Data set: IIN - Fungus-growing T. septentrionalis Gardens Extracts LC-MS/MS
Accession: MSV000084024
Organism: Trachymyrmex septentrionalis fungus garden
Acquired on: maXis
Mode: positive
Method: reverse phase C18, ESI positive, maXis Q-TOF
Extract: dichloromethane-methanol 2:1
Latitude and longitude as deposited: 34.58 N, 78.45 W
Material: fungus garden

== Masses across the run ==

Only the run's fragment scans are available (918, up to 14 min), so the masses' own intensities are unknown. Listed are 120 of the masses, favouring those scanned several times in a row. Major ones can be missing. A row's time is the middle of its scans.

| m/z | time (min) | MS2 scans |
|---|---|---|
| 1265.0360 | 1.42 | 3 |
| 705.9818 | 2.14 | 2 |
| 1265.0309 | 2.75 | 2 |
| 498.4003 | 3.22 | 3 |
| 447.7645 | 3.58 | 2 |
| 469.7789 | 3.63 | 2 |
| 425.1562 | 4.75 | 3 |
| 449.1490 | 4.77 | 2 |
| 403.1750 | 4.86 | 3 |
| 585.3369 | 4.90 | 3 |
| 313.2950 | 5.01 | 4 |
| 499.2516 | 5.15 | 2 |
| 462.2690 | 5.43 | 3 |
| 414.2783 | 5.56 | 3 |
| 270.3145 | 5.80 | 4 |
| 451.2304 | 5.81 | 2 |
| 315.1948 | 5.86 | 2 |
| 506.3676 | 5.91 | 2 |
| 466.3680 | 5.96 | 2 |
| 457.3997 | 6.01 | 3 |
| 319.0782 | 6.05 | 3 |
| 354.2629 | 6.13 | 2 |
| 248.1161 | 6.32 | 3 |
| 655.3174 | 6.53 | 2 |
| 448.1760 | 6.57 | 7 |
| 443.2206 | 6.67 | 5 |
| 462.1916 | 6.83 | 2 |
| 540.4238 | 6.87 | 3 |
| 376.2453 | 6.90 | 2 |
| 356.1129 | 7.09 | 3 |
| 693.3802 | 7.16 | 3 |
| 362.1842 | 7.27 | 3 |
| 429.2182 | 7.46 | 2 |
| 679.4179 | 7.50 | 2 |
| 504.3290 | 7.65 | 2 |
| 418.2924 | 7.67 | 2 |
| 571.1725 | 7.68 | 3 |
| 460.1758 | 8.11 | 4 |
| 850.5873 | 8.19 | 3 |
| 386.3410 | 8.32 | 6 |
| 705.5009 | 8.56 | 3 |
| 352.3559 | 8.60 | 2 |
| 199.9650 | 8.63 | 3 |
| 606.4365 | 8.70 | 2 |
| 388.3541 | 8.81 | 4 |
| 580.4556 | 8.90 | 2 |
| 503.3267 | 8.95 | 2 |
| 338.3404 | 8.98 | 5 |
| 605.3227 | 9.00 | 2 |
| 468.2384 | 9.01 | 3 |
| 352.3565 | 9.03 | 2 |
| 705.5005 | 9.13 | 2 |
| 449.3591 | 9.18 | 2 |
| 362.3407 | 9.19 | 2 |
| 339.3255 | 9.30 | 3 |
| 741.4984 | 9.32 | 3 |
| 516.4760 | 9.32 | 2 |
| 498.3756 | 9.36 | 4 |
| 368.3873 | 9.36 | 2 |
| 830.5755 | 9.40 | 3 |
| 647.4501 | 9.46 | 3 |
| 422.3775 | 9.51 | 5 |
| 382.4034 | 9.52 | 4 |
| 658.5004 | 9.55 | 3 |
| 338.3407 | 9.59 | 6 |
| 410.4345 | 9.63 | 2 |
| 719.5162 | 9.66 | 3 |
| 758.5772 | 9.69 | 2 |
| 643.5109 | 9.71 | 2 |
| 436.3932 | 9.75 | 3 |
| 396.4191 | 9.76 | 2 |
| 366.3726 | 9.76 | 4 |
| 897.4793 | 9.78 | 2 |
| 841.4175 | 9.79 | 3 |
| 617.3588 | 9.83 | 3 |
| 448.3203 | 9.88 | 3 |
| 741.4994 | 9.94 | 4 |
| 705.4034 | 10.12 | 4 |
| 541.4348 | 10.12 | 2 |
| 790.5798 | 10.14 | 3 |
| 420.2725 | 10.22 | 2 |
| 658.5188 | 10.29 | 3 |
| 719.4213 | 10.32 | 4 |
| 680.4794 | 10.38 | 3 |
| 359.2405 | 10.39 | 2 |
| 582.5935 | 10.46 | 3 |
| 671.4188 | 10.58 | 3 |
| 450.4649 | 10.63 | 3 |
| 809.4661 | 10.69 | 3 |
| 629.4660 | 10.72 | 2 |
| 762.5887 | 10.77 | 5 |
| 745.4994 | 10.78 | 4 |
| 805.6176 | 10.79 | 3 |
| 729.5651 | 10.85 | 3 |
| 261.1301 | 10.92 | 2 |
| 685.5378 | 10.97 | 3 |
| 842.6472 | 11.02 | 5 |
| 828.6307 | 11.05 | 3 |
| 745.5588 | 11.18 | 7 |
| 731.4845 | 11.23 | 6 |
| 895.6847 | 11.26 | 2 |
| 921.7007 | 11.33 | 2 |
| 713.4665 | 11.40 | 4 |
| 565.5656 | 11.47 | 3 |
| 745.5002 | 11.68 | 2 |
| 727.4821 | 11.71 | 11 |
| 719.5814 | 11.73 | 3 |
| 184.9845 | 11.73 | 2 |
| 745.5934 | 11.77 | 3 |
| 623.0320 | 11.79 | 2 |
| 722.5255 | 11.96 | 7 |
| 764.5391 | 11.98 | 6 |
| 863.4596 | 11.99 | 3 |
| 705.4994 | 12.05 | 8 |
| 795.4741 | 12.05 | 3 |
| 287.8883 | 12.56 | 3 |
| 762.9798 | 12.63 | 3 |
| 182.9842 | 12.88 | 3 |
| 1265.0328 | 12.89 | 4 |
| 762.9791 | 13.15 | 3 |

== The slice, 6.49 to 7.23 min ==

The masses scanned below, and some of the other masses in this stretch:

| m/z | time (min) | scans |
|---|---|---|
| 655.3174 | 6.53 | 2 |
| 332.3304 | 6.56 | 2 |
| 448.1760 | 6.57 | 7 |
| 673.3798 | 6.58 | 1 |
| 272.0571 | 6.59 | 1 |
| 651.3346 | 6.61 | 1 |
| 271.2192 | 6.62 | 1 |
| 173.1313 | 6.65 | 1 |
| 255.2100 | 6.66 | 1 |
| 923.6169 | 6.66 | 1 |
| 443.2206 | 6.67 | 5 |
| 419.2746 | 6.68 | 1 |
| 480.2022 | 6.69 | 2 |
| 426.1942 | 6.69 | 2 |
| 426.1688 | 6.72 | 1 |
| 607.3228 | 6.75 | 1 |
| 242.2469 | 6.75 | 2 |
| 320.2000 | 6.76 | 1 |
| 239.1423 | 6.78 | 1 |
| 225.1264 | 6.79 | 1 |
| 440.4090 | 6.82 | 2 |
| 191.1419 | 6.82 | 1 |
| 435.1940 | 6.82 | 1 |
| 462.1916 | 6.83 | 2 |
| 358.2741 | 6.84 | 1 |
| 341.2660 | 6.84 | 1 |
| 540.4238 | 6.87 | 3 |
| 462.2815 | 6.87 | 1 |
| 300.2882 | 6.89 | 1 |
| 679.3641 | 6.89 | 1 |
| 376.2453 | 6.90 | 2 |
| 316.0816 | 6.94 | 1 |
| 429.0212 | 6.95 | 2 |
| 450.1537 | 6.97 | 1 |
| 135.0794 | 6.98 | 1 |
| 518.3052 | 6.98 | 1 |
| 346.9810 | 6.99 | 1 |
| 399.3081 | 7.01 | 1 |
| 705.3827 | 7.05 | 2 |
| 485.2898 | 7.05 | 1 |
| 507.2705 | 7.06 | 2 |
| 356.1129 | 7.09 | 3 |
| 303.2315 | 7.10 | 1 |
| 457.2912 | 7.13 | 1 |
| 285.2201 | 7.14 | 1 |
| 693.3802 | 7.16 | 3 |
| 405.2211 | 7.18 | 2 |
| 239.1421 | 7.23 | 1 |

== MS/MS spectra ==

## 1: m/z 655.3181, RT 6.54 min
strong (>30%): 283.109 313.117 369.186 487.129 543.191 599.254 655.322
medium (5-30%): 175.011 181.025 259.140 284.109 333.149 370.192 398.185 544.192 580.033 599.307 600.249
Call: Precursor loses C4H8 to 599.254. Formula candidates: C40H44N2NaO5+, score 0.18.

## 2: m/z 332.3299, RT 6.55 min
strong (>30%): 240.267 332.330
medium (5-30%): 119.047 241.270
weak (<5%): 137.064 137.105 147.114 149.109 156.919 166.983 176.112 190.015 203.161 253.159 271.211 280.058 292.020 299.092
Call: Likely Benzyl-dimethyl-tetradecylammonium, CCCCCCCCCCCCCC[N+](C)(C)Cc1ccccc1 or a close isomer (C23H42N, [M]+). Class: Benzene and substituted derivatives. This scan alone may not settle the call.
Assigned peaks: 240.267 C16H34N+; 332.330 C23H42N+ precursor

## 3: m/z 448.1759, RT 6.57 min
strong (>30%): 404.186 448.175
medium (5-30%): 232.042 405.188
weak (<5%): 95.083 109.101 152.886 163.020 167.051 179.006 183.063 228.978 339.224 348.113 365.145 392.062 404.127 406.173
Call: Precursor loses CO2 to 404.186. Fragments with one fitting formula: 109.101 C8H13+.

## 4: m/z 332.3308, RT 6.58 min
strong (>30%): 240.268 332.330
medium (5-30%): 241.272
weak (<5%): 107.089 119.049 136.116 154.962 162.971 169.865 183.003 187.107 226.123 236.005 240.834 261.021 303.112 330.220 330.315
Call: Likely Benzyl-dimethyl-tetradecylammonium, CCCCCCCCCCCCCC[N+](C)(C)Cc1ccccc1 or a close isomer (C23H42N, [M]+). Class: Benzene and substituted derivatives. This scan alone may not settle the call.
Assigned peaks: 240.268 C16H34N+; 332.330 C23H42N+ precursor

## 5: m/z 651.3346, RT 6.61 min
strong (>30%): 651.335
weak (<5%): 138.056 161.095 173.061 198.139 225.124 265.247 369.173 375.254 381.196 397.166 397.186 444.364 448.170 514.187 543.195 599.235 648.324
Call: Fragments with one fitting formula: 138.056 C7H8NO2+.

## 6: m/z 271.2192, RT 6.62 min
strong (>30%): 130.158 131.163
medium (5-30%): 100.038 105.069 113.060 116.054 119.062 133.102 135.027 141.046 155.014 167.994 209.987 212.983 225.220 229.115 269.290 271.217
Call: Fragments with one fitting formula: 133.102 C10H13+, 130.158 C8H20N+.

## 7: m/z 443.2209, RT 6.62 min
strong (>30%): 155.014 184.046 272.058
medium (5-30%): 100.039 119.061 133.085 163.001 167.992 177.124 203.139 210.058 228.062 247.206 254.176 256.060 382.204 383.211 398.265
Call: Best ion formula, uncertain: C21H35N2O6S+.
Structure candidates for C21H34N2O6S [M+H]+, most likely first: Cc1ccc(S(=O)(=O)NC(CC(C)C)C(=O)N2CCOCCOCCOCC2)cc1, p=0.20; other, p=0.80
Assigned peaks: 100.039 C4H6NO2+; 119.061 C7H7N2+; 177.124 C7H17N2O3+; 203.139 C9H19N2O3+; 210.058 C10H12NO2S+; 247.206 C17H27O+; 254.176 C14H24NO3+; 272.058 C11H14NO5S+; 382.204 C20H32NO4S+

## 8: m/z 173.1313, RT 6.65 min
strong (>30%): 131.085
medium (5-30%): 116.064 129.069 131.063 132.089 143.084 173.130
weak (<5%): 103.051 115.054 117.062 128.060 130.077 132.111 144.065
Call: Precursor loses C3H6 to 131.085. Formula candidates: C13H17+, score 0.79. If C13H17+: assigned product ions: 131.085 C10H11+, 129.069 C10H9+.

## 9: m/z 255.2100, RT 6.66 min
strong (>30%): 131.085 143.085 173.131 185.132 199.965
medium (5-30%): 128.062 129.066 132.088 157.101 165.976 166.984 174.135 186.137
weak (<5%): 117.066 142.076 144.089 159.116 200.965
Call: Ion formula C19H27+; adduct and structure open.
Structure candidates, most likely first: 18-Norabieta-8,11,13-trien-4-ol, CC(C)c1ccc2c(c1)CCC1C(C)(O)CCCC21C as [M+H-H2O]+, p=0.31; CC1=CCCC2(C)c3ccc(C(C)C)cc3CCC12 as [M+H]+ (in silico), p=0.06; CC1=CCC2(C)c3ccc(C(C)C)cc3CCC2C1 as [M+H]+, p=0.04; other, p=0.59
Assigned peaks: 131.085 C10H11+; 143.085 C11H11+; 157.101 C12H13+; 159.116 C12H15+; 173.131 C13H17+; 185.132 C14H17+

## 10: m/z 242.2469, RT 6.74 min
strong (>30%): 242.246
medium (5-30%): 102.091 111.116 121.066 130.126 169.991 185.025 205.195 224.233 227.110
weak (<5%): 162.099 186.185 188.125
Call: Precursor loses C4H8 to 186.185. Fragments with one fitting formula: 111.116 C8H15+.

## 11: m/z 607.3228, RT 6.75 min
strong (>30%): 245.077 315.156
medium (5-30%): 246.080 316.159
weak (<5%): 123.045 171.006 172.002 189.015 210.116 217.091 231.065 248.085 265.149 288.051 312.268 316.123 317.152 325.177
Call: Best ion formula, uncertain: C34H48NaO8+. Class: Benzene and substituted derivatives.
Assigned peaks: 245.077 C12H14NaO4+; 315.156 C17H24NaO4+

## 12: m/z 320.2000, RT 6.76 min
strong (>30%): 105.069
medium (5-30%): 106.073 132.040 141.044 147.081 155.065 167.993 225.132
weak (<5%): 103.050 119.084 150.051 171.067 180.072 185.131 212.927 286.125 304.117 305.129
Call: Best ion formula, uncertain: C22H26NO+.
Assigned peaks: 105.069 C8H9+; 147.081 C10H11O+

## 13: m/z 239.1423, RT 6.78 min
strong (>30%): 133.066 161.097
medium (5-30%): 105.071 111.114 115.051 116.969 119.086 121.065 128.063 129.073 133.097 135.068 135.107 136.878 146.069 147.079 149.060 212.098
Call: Best ion formula, uncertain: C17H19O+.
Assigned peaks: 105.071 C8H9+; 119.086 C9H11+; 121.065 C8H9O+; 133.066 C9H9O+; 147.079 C10H11O+; 161.097 C11H13O+

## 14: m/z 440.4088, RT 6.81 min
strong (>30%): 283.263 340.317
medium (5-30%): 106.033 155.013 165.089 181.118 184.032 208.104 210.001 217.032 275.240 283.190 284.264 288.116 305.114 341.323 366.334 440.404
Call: Best ion formula, uncertain: C27H54NO3+. Much of the strong signal is not assigned to this ion.

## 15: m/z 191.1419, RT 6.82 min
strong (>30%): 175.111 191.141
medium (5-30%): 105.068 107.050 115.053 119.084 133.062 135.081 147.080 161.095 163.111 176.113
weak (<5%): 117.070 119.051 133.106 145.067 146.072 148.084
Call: Best ion formula, uncertain: C13H19O+.
Assigned peaks: 107.050 C7H7O+; 117.070 C9H9+; 119.084 C9H11+; 135.081 C9H11O+; 147.080 C10H11O+; 161.095 C11H13O+; 163.111 C11H15O+; 175.111 C12H15O+; 191.141 C13H19O+ precursor

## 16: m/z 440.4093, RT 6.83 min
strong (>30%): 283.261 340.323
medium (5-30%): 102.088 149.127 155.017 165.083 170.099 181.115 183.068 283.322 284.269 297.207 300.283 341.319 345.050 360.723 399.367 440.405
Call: Best ion formula, uncertain: C27H54NO3+.
Assigned peaks: 283.261 C18H35O2+; 340.323 C21H42NO2+; 341.319 C25H41+; 440.405 C27H54NO3+ precursor

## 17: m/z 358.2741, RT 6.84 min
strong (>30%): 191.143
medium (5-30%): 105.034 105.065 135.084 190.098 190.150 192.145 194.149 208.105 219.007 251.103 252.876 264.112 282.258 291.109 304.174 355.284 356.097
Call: Best ion formula, uncertain: C23H36NO2+.
Assigned peaks: 105.034 C7H5O+; 191.143 C13H19O+

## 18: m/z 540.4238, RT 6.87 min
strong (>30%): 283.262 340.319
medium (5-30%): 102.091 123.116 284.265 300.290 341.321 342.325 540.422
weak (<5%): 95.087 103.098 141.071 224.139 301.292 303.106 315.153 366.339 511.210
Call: Ion C31H58NO6+, likely [M+H]+ of C31H57NO6; structure open. Class: Fatty Acyls.
Structure candidates for C31H57NO6 [M+H]+, most likely first: CCCCCCCCCCCCCCCC(=O)OCCN1C(C)(C)CC(OC(=O)CCC(=O)O)CC1(C)C (in silico), p=0.23; other, p=0.77
Assigned peaks: 102.091 C5H12NO+; 123.116 C9H15+; 283.262 C18H35O2+; 300.290 C18H38NO2+; 340.319 C21H42NO2+; 366.339 C23H44NO2+; 540.422 C31H58NO6+ precursor

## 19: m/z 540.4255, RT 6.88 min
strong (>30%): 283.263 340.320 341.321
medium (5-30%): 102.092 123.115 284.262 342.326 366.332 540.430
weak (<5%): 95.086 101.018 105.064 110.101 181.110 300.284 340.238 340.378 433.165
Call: Ion C31H58NO6+, likely [M+H]+ of C31H57NO6; structure open. Class: Fatty Acyls.
Structure candidates for C31H57NO6 [M+H]+, most likely first: CCCCCCCCCCCCCCCC(=O)OCCN1C(C)(C)CC(OC(=O)CCC(=O)O)CC1(C)C (in silico), p=0.23; other, p=0.77
Assigned peaks: 102.092 C5H12NO+; 283.263 C18H35O2+; 340.320 C21H42NO2+; 540.430 C31H58NO6+ precursor

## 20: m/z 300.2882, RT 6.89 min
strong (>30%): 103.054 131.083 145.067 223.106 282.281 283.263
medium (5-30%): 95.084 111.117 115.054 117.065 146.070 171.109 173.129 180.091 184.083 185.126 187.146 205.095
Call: Ion formula C18H38NO2+; adduct and structure open. Much of the strong signal is not assigned to this ion.

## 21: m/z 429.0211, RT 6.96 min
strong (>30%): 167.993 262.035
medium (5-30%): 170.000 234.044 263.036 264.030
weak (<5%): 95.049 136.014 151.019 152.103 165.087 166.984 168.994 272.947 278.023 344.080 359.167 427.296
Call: Formula candidates: C10H15N4O11P2+, score 0.15.

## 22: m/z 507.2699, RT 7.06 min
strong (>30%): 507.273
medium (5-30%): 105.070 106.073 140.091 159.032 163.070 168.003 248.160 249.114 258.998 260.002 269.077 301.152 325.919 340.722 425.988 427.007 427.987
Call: Best ion formula, uncertain: C29H40NaO6+. Another ion of the same compound would help confirm this.

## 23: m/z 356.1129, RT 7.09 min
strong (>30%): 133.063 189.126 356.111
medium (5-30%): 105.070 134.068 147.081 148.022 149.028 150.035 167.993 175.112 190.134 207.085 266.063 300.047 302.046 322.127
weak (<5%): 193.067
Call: Best ion formula, uncertain: C20H22NOS2+.
Assigned peaks: 105.070 C8H9+; 133.063 C9H9O+; 147.081 C10H11O+; 148.022 C8H6NS+; 167.993 C7H6NS2+; 175.112 C12H15O+; 193.067 C11H13OS+; 207.085 C12H15OS+; 266.063 C16H12NOS+; 322.127 C20H20NOS+; 356.111 C20H22NOS2+ precursor

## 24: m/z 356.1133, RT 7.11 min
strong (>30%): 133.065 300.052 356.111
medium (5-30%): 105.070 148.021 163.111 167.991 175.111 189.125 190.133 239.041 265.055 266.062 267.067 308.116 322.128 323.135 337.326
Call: Best ion formula, uncertain: C20H22NOS2+.
Assigned peaks: 105.070 C8H9+; 133.065 C9H9O+; 148.021 C8H6NS+; 163.111 C11H15O+; 175.111 C12H15O+; 266.062 C16H12NOS+; 300.052 C16H14NOS2+; 322.128 C20H20NOS+; 356.111 C20H22NOS2+ precursor

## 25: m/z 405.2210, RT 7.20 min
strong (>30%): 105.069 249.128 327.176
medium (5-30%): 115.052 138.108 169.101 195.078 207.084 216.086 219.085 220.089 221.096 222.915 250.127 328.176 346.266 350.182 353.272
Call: Precursor loses C6H6 to 327.176. Fragments with one fitting formula: 169.101 C13H13+.

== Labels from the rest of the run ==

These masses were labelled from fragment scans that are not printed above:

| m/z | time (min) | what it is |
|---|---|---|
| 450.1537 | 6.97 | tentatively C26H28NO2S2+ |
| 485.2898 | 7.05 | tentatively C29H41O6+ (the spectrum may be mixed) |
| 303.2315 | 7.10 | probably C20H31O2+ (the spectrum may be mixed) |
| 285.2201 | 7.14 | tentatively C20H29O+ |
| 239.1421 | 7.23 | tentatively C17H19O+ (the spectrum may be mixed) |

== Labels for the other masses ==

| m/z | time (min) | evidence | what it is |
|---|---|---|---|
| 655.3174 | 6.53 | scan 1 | unknown |
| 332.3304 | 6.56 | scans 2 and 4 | likely Benzyl-dimethyl-tetradecylammonium or an isomer, C23H42N [M]+, usually a lab contaminant |
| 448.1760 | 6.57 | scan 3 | unknown |
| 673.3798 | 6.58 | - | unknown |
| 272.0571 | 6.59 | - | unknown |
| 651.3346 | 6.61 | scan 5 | unknown |
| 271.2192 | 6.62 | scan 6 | unknown |
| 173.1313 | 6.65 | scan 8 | unknown |
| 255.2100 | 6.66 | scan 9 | C19H27+ |
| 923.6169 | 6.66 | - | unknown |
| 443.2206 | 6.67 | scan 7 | tentatively C21H35N2O6S+ |
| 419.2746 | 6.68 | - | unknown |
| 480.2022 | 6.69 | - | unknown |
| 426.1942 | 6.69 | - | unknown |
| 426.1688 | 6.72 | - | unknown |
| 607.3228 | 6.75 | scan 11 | tentatively C34H48NaO8+ |
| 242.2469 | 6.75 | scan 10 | unknown |
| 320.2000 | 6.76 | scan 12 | tentatively C22H26NO+ |
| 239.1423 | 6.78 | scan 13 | tentatively C17H19O+ |
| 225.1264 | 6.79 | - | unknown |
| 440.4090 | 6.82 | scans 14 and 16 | tentatively C27H54NO3+ (the spectrum may be mixed) |
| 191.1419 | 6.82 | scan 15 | tentatively C13H19O+ |
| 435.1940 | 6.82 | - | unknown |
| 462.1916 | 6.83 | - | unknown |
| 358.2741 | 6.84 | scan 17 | tentatively C23H36NO2+ |
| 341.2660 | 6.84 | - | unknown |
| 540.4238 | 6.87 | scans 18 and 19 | probably C31H57NO6 [M+H]+ |
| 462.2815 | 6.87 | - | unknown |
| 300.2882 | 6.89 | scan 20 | probably C18H38NO2+ (the spectrum may be mixed) |
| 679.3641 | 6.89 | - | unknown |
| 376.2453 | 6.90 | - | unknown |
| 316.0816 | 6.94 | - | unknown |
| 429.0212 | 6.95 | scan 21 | unknown |
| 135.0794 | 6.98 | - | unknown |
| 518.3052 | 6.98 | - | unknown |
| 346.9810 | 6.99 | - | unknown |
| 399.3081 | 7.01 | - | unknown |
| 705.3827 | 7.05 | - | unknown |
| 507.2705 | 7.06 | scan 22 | tentatively C29H40NaO6+ |
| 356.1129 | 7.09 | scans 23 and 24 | tentatively C20H22NOS2+ |
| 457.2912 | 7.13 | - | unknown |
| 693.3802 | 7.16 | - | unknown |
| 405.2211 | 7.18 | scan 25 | unknown |